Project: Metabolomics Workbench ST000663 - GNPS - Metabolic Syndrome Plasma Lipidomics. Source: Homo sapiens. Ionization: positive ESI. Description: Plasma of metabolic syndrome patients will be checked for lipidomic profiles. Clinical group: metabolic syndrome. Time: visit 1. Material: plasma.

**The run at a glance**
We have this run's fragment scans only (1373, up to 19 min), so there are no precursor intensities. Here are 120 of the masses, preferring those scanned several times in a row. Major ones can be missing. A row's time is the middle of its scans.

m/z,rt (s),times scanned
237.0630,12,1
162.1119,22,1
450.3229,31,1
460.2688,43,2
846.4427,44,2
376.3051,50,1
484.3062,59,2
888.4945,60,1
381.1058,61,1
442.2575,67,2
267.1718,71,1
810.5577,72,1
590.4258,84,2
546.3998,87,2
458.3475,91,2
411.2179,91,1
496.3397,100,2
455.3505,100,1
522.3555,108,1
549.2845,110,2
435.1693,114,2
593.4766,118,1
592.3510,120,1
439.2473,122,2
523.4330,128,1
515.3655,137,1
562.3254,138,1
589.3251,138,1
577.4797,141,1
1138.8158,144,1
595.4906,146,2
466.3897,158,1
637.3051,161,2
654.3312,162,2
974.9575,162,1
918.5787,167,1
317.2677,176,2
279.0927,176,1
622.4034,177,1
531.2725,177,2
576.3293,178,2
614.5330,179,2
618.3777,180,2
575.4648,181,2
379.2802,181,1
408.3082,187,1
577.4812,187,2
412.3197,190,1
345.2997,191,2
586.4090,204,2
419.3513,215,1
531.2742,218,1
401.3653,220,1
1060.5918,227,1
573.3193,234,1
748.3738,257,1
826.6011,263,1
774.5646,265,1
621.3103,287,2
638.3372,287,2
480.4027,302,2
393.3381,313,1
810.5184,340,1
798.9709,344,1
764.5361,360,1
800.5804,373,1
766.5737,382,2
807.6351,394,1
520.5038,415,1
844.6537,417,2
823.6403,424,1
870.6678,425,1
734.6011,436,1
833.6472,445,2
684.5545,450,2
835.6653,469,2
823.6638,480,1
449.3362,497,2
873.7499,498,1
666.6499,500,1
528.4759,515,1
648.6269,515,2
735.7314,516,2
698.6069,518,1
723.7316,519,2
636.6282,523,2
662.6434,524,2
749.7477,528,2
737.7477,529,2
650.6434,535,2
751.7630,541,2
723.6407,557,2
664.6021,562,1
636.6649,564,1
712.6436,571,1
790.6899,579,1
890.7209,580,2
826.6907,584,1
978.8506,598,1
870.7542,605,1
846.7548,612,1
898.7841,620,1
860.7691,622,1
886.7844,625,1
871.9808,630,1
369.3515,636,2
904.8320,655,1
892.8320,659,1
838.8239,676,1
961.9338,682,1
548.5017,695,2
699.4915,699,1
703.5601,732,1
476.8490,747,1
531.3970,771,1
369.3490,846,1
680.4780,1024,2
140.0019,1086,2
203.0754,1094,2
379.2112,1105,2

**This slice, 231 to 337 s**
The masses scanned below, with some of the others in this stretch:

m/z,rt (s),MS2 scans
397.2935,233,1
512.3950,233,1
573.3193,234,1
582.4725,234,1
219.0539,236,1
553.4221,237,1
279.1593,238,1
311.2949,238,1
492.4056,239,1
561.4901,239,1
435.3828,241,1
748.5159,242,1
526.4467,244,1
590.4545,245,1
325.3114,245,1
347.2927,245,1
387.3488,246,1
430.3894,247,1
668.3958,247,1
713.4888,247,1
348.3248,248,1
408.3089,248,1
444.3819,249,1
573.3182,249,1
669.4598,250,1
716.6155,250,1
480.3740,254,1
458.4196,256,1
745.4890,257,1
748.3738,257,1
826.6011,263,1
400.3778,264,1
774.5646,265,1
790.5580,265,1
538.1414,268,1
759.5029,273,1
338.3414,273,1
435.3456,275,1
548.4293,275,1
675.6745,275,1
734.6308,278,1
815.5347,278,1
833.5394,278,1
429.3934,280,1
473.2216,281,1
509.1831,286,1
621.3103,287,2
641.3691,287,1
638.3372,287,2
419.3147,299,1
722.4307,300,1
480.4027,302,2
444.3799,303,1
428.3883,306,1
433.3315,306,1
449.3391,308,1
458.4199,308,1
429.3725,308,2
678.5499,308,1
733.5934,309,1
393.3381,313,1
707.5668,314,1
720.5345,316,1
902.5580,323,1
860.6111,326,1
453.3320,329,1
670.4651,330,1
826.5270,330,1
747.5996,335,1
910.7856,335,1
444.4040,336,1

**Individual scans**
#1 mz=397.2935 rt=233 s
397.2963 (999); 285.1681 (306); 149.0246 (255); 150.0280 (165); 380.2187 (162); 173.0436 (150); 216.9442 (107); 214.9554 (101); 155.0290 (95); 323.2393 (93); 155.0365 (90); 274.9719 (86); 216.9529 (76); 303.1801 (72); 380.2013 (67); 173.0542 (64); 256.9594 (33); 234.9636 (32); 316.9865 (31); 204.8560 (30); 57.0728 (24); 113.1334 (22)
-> By mass alone: 113.1334 C8H17+.

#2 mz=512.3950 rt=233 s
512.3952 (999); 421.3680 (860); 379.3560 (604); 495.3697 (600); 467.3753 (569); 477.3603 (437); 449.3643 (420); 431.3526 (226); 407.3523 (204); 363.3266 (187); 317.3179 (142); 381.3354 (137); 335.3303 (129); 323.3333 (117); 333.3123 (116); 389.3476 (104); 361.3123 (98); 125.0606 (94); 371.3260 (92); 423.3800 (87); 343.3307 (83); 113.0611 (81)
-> Losses from the precursor: NH3 to 495.3697, H2O + NH3 to 477.3603, CH3NO to 467.3753. Likely formula C29H50O6 ([M+NH4]+, ion C29H54NO6+). (p = 0.87)

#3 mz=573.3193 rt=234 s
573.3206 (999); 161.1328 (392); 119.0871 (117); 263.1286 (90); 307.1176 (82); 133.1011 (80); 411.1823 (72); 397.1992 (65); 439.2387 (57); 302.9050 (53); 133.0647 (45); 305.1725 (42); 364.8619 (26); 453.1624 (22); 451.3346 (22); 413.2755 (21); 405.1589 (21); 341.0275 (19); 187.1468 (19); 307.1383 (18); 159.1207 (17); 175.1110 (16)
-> By mass alone: 161.1328 C12H17+, 133.1011 C10H13+.

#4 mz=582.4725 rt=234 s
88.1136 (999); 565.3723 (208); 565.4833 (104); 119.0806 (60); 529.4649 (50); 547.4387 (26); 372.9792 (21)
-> Ion formula probably C34H64NO6+. A better scan would help confirm this.

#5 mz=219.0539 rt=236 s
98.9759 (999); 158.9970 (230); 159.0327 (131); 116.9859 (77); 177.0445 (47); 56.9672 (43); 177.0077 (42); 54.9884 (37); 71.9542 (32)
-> Reads as metal adduct ion. (p = 0.60)

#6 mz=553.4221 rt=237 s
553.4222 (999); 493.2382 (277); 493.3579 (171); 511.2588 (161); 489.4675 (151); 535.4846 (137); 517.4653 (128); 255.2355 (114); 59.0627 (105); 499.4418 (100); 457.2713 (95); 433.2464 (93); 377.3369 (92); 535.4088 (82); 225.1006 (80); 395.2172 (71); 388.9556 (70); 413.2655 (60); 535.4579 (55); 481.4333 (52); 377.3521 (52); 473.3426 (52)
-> Ion formula probably C31H57N2O6+. This ion alone may not settle the call.

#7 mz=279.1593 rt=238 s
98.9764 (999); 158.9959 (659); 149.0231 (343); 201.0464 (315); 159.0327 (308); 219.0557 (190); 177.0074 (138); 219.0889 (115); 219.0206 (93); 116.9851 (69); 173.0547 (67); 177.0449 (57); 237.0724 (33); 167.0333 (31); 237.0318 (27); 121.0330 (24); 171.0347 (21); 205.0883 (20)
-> Probably not a sample metabolite as such: calcium adduct ion, CaC10H27N2O4+. (p = 0.73)

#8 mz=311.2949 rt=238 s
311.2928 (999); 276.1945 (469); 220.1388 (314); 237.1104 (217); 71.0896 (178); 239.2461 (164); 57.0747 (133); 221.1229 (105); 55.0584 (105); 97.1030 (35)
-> The ion is C20H39O2+. A better scan would help confirm this.

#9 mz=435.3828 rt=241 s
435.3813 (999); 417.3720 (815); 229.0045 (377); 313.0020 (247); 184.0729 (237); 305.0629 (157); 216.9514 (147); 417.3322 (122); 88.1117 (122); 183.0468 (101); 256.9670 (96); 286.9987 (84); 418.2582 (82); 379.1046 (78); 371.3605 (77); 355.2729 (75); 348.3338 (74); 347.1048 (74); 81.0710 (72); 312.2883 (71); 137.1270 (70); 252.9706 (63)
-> Losses from the precursor: H2O to 417.3720. Ion formula probably C28H51O3+.

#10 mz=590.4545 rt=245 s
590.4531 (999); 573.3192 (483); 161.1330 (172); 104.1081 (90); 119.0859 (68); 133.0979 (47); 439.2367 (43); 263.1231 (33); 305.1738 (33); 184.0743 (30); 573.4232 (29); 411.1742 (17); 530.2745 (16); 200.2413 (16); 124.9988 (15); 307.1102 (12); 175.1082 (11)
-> Ion formula probably C32H65NO6P+.

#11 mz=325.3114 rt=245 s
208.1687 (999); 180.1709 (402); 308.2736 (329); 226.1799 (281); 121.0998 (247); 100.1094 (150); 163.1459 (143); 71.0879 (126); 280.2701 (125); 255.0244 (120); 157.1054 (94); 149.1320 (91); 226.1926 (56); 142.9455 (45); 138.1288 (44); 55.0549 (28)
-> Ion formula probably C21H41O2+. This ion alone may not settle the call.

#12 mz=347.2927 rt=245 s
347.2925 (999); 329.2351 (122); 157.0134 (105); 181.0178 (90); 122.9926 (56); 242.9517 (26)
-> Ion formula probably C21H40NaO2+. This ion alone may not settle the call.

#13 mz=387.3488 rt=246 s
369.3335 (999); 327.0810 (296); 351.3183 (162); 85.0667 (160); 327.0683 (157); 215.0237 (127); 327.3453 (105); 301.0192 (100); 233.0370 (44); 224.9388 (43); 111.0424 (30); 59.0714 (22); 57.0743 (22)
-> Ion formula probably C23H47O4+. A better scan would help confirm this.

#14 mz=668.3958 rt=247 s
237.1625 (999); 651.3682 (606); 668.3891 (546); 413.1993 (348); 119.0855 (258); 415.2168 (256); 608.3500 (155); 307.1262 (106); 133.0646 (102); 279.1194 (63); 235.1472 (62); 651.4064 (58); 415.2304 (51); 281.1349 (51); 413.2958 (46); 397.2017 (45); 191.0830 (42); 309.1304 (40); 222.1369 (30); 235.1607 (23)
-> Losses from the precursor: NH3 to 651.3682. By mass alone: 119.0855 C9H11+.

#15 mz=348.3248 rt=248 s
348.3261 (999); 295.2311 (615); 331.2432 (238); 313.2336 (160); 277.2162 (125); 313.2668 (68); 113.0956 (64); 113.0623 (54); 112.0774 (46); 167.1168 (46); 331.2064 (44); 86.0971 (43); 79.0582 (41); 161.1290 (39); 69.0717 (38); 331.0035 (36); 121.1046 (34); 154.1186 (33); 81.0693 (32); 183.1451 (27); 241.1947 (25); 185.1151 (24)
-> Ion formula probably C23H42NO+. Much of the strong signal is not assigned to this ion.

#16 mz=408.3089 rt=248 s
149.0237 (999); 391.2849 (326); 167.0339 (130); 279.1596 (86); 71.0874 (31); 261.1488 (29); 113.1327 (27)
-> Losses from the precursor: NH3 to 391.2849. Fragments: 391.2849 C24H39O4+, 149.0237 C8H5O3+. Likely formula C24H38O4 ([M+NH4]+, ion C24H42NO4+). (p = 0.87) Likely class: Benzene and substituted derivatives.

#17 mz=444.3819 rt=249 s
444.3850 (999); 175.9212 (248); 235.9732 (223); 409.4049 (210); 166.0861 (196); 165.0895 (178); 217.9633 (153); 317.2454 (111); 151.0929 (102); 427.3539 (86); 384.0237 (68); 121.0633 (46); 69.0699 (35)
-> Losses from the precursor: NH3 to 427.3539. Ion formula probably C29H50NO2+. A better scan would help confirm this.

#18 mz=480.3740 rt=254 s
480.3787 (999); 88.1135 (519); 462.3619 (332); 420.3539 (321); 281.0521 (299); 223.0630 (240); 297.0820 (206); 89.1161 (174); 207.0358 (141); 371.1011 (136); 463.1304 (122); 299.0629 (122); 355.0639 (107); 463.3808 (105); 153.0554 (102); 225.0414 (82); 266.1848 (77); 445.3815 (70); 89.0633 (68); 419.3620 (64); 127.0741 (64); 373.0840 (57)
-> Losses from the precursor: H2O to 462.3619, C2H4O2 to 420.3539. By mass alone: 153.0554 C8H9O3+.

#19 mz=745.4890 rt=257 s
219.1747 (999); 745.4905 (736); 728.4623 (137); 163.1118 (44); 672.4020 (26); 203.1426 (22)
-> Losses from the precursor: NH3 to 728.4623. Tentatively CC(C)(C)c1cc(Cn2c(=O)n(Cc3cc(C(C)(C)C)c(O)c(C(C)(C)C)c3)c(=O)n(Cc3cc(C(C)(C)C)c(O)c(C(C)(C)C)c3)c2=O)ccc1O (C44H61N3O6, [M+NH4]+). (p = 0.67). Likely class: Benzene and substituted derivatives.
Chance of each structure for C44H61N3O6 [M+NH4]+: CC(C)(C)c1cc(Cn2c(=O)n(Cc3cc(C(C)(C)C)c(O)c(C(C)(C)C)c3)c(=O)n(Cc3cc(C(C)(C)C)c(O)c(C(C)(C)C)c3)c2=O)ccc1O: 0.67 | other: 0.33

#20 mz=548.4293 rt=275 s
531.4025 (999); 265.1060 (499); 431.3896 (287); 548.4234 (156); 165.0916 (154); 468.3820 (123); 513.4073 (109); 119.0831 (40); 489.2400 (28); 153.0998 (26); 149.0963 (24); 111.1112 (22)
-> Losses from the precursor: NH3 to 531.4025. Fragment formulas: 531.4025 C33H55O5+, 431.3896 C29H51O2+, 265.1060 C14H17O5+. Likely vitamin e succinate, Cc1c(C)c2c(c(C)c1OC(=O)CCC(=O)O)CCC(C)(CCCC(C)CCCC(C)CCCC(C)C)O2 or a close isomer (C33H54O5, [M+NH4]+). (p = 0.89) Likely class: Prenol lipids.

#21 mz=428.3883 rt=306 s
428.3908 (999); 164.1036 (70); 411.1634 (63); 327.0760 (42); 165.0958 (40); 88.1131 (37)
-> Ion formula probably C29H50NO+. This ion alone may not settle the call.

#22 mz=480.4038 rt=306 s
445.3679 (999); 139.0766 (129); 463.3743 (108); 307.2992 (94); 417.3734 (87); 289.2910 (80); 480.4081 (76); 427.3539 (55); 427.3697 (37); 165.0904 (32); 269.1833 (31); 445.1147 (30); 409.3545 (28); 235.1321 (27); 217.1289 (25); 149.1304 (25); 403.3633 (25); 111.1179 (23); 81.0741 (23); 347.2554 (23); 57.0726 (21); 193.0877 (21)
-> Losses from the precursor: H2O + NH3 to 445.3679. Fragments: 445.3679 C29H49O3+, 139.0766 C8H11O2+. Likely formula C29H50O4 ([M+NH4]+, ion C29H54NO4+). (p = 0.79).
Chance of each structure for C29H50O4 [M+NH4]+: Alpha-Tocospiro A, CC(=O)C1(O)C(C)=C(C)C(=O)C12CCC(C)(CCCC(C)CCCC(C)CCCC(C)C)O2: 0.18 | CC1=C(C)C(=O)C2(CCC(C)(O)CCCC(C)CCCC(C)CCCC(C)C)OC2(C)C1=O: 0.12 | CC(=O)C12OC(C)(CCCC(C)CCCC(C)CCCC(C)C)CCC1(O)C(=O)C(C)=C2C: 0.07 | other: 0.63

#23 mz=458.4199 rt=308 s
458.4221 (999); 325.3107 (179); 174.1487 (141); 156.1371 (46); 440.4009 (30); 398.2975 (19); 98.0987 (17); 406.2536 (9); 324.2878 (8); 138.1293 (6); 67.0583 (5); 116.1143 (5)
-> Formula candidates: C27H56NO4+ 0.47.

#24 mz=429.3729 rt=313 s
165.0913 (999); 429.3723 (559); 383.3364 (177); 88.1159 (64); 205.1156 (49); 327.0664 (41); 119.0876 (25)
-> Ion formula probably C29H49O2+. (p = 0.50)

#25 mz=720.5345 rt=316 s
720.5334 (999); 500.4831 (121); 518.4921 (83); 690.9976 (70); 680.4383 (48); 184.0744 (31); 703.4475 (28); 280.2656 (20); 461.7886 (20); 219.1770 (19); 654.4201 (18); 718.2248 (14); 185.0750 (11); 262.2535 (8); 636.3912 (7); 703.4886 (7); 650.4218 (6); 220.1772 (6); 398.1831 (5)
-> A weak lead: HexCer 34:2;O2, C40H75NO8, [M+Na]+. A better scan would help confirm this. (p = 0.66)

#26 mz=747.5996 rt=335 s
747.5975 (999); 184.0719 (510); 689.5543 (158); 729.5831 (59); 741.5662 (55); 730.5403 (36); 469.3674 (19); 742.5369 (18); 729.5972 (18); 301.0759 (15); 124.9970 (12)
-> A weak lead: SM 36:1;O3, C41H83N2O7P, [M+H]+. A better scan would help confirm this. (p = 0.68)

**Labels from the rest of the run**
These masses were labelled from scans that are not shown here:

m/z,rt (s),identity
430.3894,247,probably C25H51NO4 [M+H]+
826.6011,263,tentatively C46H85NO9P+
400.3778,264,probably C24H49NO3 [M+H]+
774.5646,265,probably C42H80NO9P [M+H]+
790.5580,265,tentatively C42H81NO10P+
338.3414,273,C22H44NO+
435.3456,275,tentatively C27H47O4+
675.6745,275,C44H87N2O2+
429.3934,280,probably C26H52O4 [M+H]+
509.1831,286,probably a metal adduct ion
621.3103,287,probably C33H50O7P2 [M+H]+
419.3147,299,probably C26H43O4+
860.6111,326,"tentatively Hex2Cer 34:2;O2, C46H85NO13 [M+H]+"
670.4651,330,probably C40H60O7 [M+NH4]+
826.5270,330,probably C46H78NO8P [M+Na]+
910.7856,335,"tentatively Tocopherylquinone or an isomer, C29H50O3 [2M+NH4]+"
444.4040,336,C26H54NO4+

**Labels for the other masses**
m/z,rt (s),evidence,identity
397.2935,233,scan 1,no label
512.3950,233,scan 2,probably C29H50O6 [M+NH4]+
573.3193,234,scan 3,no label
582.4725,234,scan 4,tentatively C34H64NO6+
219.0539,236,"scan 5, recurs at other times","probably a metal adduct ion (perhaps background, or a peak's tail)"
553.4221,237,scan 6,tentatively C31H57N2O6+
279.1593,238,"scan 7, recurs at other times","probably a calcium adduct ion (perhaps background, or a peak's tail)"
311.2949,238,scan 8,probably C20H39O2+
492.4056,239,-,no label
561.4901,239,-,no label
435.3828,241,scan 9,tentatively C28H51O3+
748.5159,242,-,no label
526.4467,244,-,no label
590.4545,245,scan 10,tentatively C32H65NO6P+
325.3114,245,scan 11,tentatively C21H41O2+
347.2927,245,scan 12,tentatively C21H40NaO2+
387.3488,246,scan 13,tentatively C23H47O4+
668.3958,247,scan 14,no label
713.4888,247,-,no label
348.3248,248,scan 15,tentatively C23H42NO+ (the spectrum may be mixed)
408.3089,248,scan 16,probably C24H38O4 [M+NH4]+
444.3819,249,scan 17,tentatively C29H50NO2+
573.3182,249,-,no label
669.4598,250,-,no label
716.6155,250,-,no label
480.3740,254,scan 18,no label
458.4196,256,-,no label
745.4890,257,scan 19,"tentatively CC(C)(C)c1cc(Cn2c(=O)n(Cc3cc(C(C)(C)C)c(O)c(C(C)(C)C)c3)c(=O)n(Cc3cc(C(C)(C)C)c(O)c(C(C)(C)C)c3)c2=O)ccc1O, C44H61N3O6 [M+NH4]+, usually a lab contaminant"
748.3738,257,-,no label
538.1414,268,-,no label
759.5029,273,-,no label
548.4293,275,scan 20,"likely vitamin e succinate or an isomer, C33H54O5 [M+NH4]+"
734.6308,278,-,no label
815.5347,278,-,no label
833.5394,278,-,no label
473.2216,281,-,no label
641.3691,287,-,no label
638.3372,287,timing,probably [M+NH4]+ of the molecule that gives 621.3103 (C33H50O7P2)
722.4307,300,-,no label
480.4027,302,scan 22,probably C29H50O4 [M+NH4]+
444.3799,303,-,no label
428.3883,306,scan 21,tentatively C29H50NO+
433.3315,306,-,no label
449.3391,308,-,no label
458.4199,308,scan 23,no label
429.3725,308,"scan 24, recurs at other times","tentatively C29H49O2+ (perhaps background, or a peak's tail)"
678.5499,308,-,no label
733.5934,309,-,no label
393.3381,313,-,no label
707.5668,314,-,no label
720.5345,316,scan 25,"tentatively HexCer 34:2;O2, C40H75NO8 [M+Na]+"
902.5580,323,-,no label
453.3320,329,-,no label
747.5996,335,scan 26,"tentatively SM 36:1;O3, C41H83N2O7P [M+H]+"

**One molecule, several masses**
- At 287 s, 2 masses probably come from one molecule, C33H50O7P2: 621.3103 [M+H]+ and 638.3372 [M+NH4]+.